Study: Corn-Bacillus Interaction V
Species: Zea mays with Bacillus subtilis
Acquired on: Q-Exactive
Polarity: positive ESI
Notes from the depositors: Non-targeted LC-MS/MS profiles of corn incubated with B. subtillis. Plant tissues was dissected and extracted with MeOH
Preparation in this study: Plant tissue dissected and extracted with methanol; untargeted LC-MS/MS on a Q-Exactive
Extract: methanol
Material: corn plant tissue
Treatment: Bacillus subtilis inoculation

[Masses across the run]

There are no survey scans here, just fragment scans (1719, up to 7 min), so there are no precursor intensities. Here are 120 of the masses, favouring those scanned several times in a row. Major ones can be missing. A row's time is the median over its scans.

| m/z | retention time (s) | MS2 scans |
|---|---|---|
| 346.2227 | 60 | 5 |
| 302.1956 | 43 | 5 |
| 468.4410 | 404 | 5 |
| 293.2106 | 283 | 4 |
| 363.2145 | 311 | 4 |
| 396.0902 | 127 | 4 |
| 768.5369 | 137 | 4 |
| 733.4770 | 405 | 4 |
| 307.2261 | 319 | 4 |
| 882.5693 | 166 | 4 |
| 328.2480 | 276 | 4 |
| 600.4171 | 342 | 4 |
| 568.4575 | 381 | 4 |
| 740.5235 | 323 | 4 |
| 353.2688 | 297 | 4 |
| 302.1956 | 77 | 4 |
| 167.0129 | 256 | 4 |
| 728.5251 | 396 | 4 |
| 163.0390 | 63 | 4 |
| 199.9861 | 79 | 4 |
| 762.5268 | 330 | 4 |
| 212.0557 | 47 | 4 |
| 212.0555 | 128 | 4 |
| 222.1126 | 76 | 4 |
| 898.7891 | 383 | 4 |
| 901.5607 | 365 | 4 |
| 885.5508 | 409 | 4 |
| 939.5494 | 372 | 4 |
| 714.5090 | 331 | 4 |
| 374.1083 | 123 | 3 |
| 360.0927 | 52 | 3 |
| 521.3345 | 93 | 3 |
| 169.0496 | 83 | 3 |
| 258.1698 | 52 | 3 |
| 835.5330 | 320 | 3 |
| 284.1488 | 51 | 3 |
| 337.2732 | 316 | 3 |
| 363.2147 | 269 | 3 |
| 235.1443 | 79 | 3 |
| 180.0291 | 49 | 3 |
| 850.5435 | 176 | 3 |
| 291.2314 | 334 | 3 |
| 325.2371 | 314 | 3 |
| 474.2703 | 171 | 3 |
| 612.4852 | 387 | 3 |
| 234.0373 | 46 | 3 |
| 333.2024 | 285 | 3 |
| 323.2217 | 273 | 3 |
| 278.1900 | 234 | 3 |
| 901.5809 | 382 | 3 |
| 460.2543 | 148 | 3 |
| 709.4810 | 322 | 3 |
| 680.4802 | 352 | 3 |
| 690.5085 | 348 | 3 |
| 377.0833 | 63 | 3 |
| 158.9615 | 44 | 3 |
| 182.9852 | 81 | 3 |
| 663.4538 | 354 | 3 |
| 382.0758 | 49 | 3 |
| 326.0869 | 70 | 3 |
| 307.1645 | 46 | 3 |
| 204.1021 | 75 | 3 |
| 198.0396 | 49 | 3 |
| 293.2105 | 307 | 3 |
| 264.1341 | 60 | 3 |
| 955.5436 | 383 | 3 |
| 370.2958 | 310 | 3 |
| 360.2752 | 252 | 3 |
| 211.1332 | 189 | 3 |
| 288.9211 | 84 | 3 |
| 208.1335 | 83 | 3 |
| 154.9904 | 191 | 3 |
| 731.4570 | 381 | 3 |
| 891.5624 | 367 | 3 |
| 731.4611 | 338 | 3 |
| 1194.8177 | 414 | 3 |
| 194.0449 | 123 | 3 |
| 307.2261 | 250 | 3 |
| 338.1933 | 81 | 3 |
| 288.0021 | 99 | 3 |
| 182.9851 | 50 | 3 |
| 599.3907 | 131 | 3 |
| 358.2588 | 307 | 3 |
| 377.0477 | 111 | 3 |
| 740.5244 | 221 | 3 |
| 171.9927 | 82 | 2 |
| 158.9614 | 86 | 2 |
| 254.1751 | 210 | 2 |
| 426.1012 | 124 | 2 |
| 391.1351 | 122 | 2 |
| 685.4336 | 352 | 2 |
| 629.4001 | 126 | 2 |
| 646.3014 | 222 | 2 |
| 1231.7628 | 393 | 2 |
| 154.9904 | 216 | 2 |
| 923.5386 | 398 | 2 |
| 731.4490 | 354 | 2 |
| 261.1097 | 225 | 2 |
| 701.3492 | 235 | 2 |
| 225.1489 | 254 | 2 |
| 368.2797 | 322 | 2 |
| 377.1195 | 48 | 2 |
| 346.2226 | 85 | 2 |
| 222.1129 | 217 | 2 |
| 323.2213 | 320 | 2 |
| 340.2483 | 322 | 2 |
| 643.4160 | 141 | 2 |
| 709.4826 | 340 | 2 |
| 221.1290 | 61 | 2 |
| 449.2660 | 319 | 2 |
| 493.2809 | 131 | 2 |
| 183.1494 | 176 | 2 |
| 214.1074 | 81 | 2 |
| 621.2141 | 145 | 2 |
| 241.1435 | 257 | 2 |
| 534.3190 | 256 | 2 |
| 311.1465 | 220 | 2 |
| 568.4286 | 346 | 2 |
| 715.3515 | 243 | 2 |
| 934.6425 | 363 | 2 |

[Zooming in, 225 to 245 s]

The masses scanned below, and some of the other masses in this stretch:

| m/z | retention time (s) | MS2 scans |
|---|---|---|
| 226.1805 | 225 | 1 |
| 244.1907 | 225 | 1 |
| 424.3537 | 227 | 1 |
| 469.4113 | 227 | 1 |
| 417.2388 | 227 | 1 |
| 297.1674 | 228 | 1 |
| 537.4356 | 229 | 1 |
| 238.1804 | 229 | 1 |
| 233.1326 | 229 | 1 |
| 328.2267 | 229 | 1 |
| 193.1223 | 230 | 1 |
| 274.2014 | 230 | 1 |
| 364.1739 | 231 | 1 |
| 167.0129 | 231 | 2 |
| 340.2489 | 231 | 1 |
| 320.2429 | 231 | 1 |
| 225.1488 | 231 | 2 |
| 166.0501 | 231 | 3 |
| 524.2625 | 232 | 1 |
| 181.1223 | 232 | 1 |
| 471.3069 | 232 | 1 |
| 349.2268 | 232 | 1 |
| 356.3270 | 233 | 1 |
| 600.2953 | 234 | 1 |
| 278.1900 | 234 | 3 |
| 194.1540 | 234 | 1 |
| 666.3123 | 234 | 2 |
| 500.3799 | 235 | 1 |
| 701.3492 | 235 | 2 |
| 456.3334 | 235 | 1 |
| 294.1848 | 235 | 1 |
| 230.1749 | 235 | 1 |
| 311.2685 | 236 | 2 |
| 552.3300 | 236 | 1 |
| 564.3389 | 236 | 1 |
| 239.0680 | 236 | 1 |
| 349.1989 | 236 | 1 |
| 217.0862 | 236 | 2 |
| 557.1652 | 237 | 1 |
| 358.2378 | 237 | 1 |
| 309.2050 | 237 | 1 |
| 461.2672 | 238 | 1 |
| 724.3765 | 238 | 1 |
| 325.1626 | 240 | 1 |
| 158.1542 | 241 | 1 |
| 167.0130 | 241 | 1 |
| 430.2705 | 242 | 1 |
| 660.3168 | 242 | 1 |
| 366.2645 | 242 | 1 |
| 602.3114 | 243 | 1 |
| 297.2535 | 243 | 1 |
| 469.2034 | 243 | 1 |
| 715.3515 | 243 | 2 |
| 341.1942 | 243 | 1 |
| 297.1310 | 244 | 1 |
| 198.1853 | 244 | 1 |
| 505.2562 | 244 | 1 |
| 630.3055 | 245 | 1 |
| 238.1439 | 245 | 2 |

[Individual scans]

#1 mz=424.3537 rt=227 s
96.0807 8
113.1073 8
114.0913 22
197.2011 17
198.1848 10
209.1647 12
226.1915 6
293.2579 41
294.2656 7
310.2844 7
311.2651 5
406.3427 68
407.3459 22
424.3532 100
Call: The ion is C24H46N3O3+.
Fragment ions:
424.3532 C24H46N3O3+ (precursor)
406.3427 C24H44N3O2+ (H2O lost)
310.2844 C18H36N3O+
293.2579 C18H33N2O+
226.1915 C12H24N3O+
209.1647 C12H21N2O+
198.1848 C12H24NO+
197.2011 C12H25N2+
114.0913 C6H12NO+
113.1073 C6H13N2+
96.0807 C6H10N+

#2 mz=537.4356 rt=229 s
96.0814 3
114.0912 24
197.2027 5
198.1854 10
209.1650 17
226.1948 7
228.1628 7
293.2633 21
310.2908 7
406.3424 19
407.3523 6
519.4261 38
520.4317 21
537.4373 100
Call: Neutral losses: H2O to 519.4261. Fragments with one fitting formula: 114.0912 C6H12NO+, 96.0814 C6H10N+. No formula scored well. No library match.

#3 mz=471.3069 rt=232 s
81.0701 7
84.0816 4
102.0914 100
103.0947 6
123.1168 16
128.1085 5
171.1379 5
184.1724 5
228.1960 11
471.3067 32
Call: Best ion formula, uncertain: C24H43N2O7+.
Fragment ions:
471.3067 C24H43N2O7+ (precursor)
228.1960 C13H26NO2+
171.1379 C10H19O2+
102.0914 C5H12NO+
84.0816 C5H10N+
81.0701 C6H9+

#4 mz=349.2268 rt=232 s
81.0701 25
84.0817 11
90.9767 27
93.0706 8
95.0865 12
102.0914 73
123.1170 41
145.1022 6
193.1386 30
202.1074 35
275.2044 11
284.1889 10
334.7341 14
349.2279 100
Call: Fragments with one fitting formula: 102.0914 C5H12NO+, 93.0706 C7H9+, 81.0701 C6H9+. No formula scored well. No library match.

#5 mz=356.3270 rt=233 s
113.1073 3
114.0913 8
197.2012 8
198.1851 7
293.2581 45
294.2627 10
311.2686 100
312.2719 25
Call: Neutral losses: C2H7N to 311.2686. Ranked ion formulas (unconfirmed): C20H42N3O2+, score 0.61. If right, neutral C20H41N3O2, [M+H]+. If C20H42N3O2+: assigned product ions: 311.2686 C18H35N2O2+, 293.2581 C18H33N2O+, 198.1851 C12H24NO+, 197.2012 C12H25N2+, 114.0913 C6H12NO+. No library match.

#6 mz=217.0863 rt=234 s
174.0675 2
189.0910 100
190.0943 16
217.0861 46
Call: Best ion formula, uncertain: C13H13O3+.
Fragment ions:
217.0861 C13H13O3+ (precursor)
189.0910 C12H13O2+ (CO lost)

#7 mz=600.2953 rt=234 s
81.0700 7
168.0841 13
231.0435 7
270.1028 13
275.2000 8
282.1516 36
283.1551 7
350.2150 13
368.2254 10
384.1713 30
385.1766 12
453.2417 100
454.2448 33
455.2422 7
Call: Best ion formula, uncertain: C28H46N3O9S+. Another ion of the same compound would help confirm this.
Fragment ions:
453.2417 C23H37N2O5S+
384.1713 C18H28N2O5S+•
368.2254 C20H34NO3S+
350.2150 C20H32NO2S+
282.1516 C15H24NO2S+
275.2000 C18H27O2+
270.1028 C18H12N3+
168.0841 C9H14NS+
81.0700 C6H9+

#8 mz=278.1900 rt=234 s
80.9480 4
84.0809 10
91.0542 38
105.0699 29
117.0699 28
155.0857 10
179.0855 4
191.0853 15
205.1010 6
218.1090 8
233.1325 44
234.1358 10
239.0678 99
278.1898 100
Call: The ion is C20H24N+. Likely class: Dibenzocycloheptenes.
Fragment ions:
278.1898 C20H24N+ (precursor)
233.1325 C18H17+ (C2H7N lost)
205.1010 C16H13+ (C4H11N lost)
191.0853 C15H11+ (C5H13N lost)
155.0857 C12H11+
117.0699 C9H9+
105.0699 C8H9+
91.0542 C7H7+
84.0809 C5H10N+

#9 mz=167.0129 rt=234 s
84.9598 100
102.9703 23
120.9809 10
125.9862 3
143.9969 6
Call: Likely inorganic or metal-containing ion.

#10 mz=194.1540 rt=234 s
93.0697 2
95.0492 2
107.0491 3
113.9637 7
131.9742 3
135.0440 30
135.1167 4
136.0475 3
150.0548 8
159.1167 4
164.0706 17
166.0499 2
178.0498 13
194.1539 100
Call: Best ion formula, uncertain: C12H20NO+.

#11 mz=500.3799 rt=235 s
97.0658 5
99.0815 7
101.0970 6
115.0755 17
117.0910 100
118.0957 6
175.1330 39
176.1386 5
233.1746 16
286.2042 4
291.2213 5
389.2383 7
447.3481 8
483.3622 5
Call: [M+NH4]+ of C24H50O9; a weak lead is PPG (8), CC(O)COC(C)COC(C)COC(C)COC(C)COC(C)COC(C)COC(C)CO or something close to it. Another ion of the same compound would help confirm this.
Fragment ions:
233.1746 C12H25O4+
175.1330 C9H19O3+
117.0910 C6H13O2+
115.0755 C6H11O2+
101.0970 C6H13O+

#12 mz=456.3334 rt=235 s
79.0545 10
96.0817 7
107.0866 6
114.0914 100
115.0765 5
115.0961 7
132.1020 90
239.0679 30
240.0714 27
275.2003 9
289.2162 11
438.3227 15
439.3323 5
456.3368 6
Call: Neutral losses: H2O to 438.3227. Fragments with one fitting formula: 132.1020 C6H14NO2+, 114.0914 C6H12NO+, 79.0545 C6H7+. No formula scored well. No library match.

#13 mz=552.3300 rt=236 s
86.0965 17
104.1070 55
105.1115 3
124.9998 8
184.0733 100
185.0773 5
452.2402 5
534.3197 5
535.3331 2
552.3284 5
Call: Tentatively the lipid LPC 18:2;O2 (C26H50NO9P, [M+H]+).
Fragment ions:
552.3284 C26H51NO9P+ (precursor)
534.3197 C26H49NO8P+ (H2O lost)
452.2402 C20H39NO8P+
184.0733 C5H15NO4P+
124.9998 C2H6O4P+
104.1070 C5H14NO+
86.0965 C5H12N+

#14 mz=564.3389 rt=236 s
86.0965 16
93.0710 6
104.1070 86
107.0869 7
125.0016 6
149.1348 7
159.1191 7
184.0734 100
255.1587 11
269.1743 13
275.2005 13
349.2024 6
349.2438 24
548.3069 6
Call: Fragments with one fitting formula: 104.1070 C5H14NO+, 86.0965 C5H12N+. Commonly read as 104.1070 (choline), though other structures fit. No formula scored well. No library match.

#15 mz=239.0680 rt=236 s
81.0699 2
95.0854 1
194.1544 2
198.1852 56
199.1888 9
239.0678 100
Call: The ion is C13H12NaO3+. Another ion of the same compound would help confirm this.

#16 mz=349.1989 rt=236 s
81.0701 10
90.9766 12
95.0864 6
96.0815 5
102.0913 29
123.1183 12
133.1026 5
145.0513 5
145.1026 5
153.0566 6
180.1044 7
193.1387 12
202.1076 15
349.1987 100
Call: Fragments with one fitting formula: 102.0913 C5H12NO+, 96.0815 C6H10N+, 81.0701 C6H9+. No formula scored well. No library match.

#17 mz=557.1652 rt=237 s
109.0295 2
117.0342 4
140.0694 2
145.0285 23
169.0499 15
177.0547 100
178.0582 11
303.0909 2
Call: The ion is C28H29O12+. Likely class: Cinnamic acids and derivatives.
Fragment ions:
177.0547 C10H9O3+
169.0499 C8H9O4+
145.0285 C9H5O2+
117.0342 C8H5O+

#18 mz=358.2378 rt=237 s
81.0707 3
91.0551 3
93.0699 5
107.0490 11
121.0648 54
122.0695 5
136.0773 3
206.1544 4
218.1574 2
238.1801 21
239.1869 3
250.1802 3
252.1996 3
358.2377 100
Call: Best ion formula, uncertain: C22H32NO3+.
Fragment ions:
358.2377 C22H32NO3+ (precursor)
250.1802 C15H24NO2+
238.1801 C14H24NO2+
206.1544 C13H20NO+
121.0648 C8H9O+
107.0490 C7H7O+
93.0699 C7H9+
91.0551 C7H7+
81.0707 C6H9+

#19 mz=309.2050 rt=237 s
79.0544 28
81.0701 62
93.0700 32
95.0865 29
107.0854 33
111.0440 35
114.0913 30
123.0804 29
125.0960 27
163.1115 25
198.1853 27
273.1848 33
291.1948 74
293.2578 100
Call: Best ion formula, uncertain: C18H29O4+. A better scan would help confirm this.
Fragment ions:
291.1948 C18H27O3+ (H2O lost)
273.1848 C18H25O2+ (2 H2O lost)
163.1115 C11H15O+
125.0960 C8H13O+
123.0804 C8H11O+
111.0440 C6H7O2+
107.0854 C8H11+
95.0865 C7H11+
93.0700 C7H9+
81.0701 C6H9+
79.0544 C6H7+

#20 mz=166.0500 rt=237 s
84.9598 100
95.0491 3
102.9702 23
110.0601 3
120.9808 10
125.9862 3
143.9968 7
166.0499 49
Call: Reads as calcium adduct ion (CaC2H12N3O3+).

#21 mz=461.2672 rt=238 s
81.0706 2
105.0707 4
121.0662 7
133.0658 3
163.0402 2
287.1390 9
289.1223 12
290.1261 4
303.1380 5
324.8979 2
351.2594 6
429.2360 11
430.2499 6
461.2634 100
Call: Fragments with one fitting formula: 81.0706 C6H9+. No formula scored well. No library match.

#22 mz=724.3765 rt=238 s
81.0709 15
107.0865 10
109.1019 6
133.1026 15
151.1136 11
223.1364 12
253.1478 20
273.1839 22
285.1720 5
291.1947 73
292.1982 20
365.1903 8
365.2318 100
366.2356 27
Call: Best ion formula, uncertain: C33H58NO16+. Another ion of the same compound would help confirm this.
Fragment ions:
365.2318 C21H33O5+
365.1903 C27H25O+
291.1947 C18H27O3+
273.1839 C18H25O2+
223.1364 C16H17N+•
109.1019 C8H13+
107.0865 C8H11+

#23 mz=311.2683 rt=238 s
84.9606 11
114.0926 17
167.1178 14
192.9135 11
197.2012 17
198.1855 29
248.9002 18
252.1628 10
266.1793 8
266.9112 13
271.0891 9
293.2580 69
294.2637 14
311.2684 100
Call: Best ion formula, uncertain: C18H35N2O2+. A better scan would help confirm this.
Fragment ions:
311.2684 C18H35N2O2+ (precursor)
293.2580 C18H33N2O+ (H2O lost)
198.1855 C12H24NO+
197.2012 C12H25N2+
167.1178 C9H15N2O+
Chance of each structure for C18H34N2O2 [M+H]+:
1,8-diazacycloicosane-2,9-dione, O=C1CCCCCCCCCCCNC(=O)CCCCCN1: 0.35
none of these: 0.65

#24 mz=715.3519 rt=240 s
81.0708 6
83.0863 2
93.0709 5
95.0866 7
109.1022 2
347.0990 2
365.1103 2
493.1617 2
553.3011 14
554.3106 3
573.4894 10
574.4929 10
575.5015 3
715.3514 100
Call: The ion is C33H56NaO15+. A better scan would help confirm this.

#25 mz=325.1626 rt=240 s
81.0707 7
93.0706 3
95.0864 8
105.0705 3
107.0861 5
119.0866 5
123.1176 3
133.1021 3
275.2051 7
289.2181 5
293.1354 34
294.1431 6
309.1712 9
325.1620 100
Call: Best ion formula, uncertain: C15H26NaO6+. This spectrum alone may not be enough to confirm it.
Fragment ions:
325.1620 C15H26NaO6+ (precursor)
293.1354 C14H22NaO5+ (CH4O lost)
133.1021 C10H13+
107.0861 C8H11+
105.0705 C8H9+
95.0864 C7H11+
93.0706 C7H9+
81.0707 C6H9+

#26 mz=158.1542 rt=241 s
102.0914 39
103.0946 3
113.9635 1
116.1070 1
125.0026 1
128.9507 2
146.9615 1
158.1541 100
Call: Likely formula C9H19NO ([M+H]+, ion C9H20NO+).
Fragment ions:
158.1541 C9H20NO+ (precursor)
102.0914 C5H12NO+ (C4H8 lost)

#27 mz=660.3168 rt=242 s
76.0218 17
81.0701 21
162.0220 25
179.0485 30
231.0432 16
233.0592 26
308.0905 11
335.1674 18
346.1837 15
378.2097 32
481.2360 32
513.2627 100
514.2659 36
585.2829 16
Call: Neutral losses: C2H5NO2 to 585.2829. Fragments with one fitting formula: 81.0701 C6H9+. Ranked ion formulas (unconfirmed): C30H50N3O11S+, score 0.15. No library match.

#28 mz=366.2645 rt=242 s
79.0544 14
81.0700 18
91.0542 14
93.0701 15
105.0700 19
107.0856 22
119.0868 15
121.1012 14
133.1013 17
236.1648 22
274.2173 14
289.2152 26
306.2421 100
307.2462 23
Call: The ion is C21H36NO4+.
Fragment ions:
306.2421 C19H32NO2+ (C2H4O2 lost)
289.2152 C19H29O2+ (C2H7NO2 lost)
274.2173 C18H28NO+ (C3H8O3 lost)
236.1648 C14H22NO2+
133.1013 C10H13+
121.1012 C9H13+
107.0856 C8H11+
105.0700 C8H9+
93.0701 C7H9+
91.0542 C7H7+
81.0700 C6H9+
79.0544 C6H7+

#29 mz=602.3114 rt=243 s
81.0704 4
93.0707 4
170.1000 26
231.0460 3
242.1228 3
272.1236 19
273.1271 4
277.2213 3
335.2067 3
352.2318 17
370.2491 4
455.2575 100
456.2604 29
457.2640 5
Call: Best ion formula, uncertain: C28H48N3O9S+. Likely class: Carboxylic acids and derivatives. Another ion of the same compound would help confirm this.
Fragment ions:
455.2575 C23H39N2O5S+
370.2491 C22H32N3O2+
272.1236 C11H18N3O5+
170.1000 C9H16NS+
93.0707 C7H9+

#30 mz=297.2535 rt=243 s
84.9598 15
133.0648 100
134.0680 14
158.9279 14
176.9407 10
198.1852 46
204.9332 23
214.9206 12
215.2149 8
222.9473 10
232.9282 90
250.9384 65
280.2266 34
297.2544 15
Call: Best ion formula, uncertain: C17H33N2O2+.

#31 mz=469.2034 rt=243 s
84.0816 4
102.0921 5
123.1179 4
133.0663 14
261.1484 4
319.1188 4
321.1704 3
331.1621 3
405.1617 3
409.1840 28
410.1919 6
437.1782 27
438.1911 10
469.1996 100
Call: Neutral losses: CH4O to 437.1782, C2H4O2 to 409.1840. Fragments with one fitting formula: 102.0921 C5H12NO+. No formula scored well. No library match.

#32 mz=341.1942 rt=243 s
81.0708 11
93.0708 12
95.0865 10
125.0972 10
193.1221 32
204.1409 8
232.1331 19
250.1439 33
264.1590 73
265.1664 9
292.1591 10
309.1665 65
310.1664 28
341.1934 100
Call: No formula scored well. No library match.

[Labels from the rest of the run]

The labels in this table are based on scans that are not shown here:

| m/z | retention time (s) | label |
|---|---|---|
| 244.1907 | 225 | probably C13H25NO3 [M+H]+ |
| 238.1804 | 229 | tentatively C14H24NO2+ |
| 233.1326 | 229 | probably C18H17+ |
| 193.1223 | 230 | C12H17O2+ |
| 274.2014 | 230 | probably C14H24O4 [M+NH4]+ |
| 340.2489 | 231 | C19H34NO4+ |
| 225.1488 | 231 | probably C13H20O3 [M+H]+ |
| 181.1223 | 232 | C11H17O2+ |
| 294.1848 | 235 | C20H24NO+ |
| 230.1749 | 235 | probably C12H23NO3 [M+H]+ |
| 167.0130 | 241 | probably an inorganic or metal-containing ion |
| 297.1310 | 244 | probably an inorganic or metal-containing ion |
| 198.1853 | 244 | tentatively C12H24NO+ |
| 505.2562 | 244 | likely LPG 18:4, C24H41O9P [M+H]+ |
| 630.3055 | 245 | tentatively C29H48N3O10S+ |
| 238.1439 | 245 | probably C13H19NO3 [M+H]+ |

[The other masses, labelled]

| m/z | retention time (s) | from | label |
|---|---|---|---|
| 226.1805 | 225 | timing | probably [M+H-H2O]+ of the molecule that gives 244.1907 (C13H25NO3) |
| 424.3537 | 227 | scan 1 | C24H46N3O3+ |
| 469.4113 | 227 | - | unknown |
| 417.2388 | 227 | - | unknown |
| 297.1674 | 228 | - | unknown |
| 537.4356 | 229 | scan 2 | unknown |
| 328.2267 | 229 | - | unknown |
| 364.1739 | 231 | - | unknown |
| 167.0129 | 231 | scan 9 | probably an inorganic or metal-containing ion |
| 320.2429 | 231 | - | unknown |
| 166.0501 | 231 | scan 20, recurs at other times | probably a calcium adduct ion (perhaps background, or a peak's tail) |
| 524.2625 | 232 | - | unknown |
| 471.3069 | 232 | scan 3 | tentatively C24H43N2O7+ |
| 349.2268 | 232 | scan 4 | unknown |
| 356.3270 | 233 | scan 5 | unknown |
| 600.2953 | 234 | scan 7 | tentatively C28H46N3O9S+ |
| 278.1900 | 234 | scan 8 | C20H24N+ |
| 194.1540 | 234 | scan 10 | tentatively C12H20NO+ |
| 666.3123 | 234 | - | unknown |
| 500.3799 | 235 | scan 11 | tentatively PPG (8) or an isomer, C24H50O9 [M+NH4]+, usually a lab contaminant |
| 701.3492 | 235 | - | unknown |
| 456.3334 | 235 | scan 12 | unknown |
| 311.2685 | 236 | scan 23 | tentatively C18H35N2O2+ |
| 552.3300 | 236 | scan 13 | tentatively LPC 18:2;O2, C26H50NO9P [M+H]+ |
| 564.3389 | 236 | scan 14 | unknown |
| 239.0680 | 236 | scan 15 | probably C13H12NaO3+ |
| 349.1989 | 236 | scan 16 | unknown |
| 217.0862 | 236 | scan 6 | tentatively C13H13O3+ |
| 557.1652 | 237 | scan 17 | C28H29O12+ |
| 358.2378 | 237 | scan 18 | tentatively C22H32NO3+ |
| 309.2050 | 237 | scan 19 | tentatively C18H29O4+ |
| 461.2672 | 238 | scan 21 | unknown |
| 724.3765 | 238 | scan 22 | tentatively C33H58NO16+ |
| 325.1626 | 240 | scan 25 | tentatively C15H26NaO6+ |
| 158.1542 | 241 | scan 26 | probably C9H19NO [M+H]+ |
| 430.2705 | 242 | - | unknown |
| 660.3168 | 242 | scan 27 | unknown |
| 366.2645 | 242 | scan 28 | C21H36NO4+ |
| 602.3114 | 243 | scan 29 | tentatively C28H48N3O9S+ |
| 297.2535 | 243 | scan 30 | tentatively C17H33N2O2+ |
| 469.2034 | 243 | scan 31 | unknown |
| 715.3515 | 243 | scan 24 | probably C33H56NaO15+ |
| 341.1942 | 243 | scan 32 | unknown |

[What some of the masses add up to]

- At 225 s, 2 masses probably come from one molecule, C13H25NO3: 244.1907 [M+H]+ and 226.1805 [M+H-H2O]+.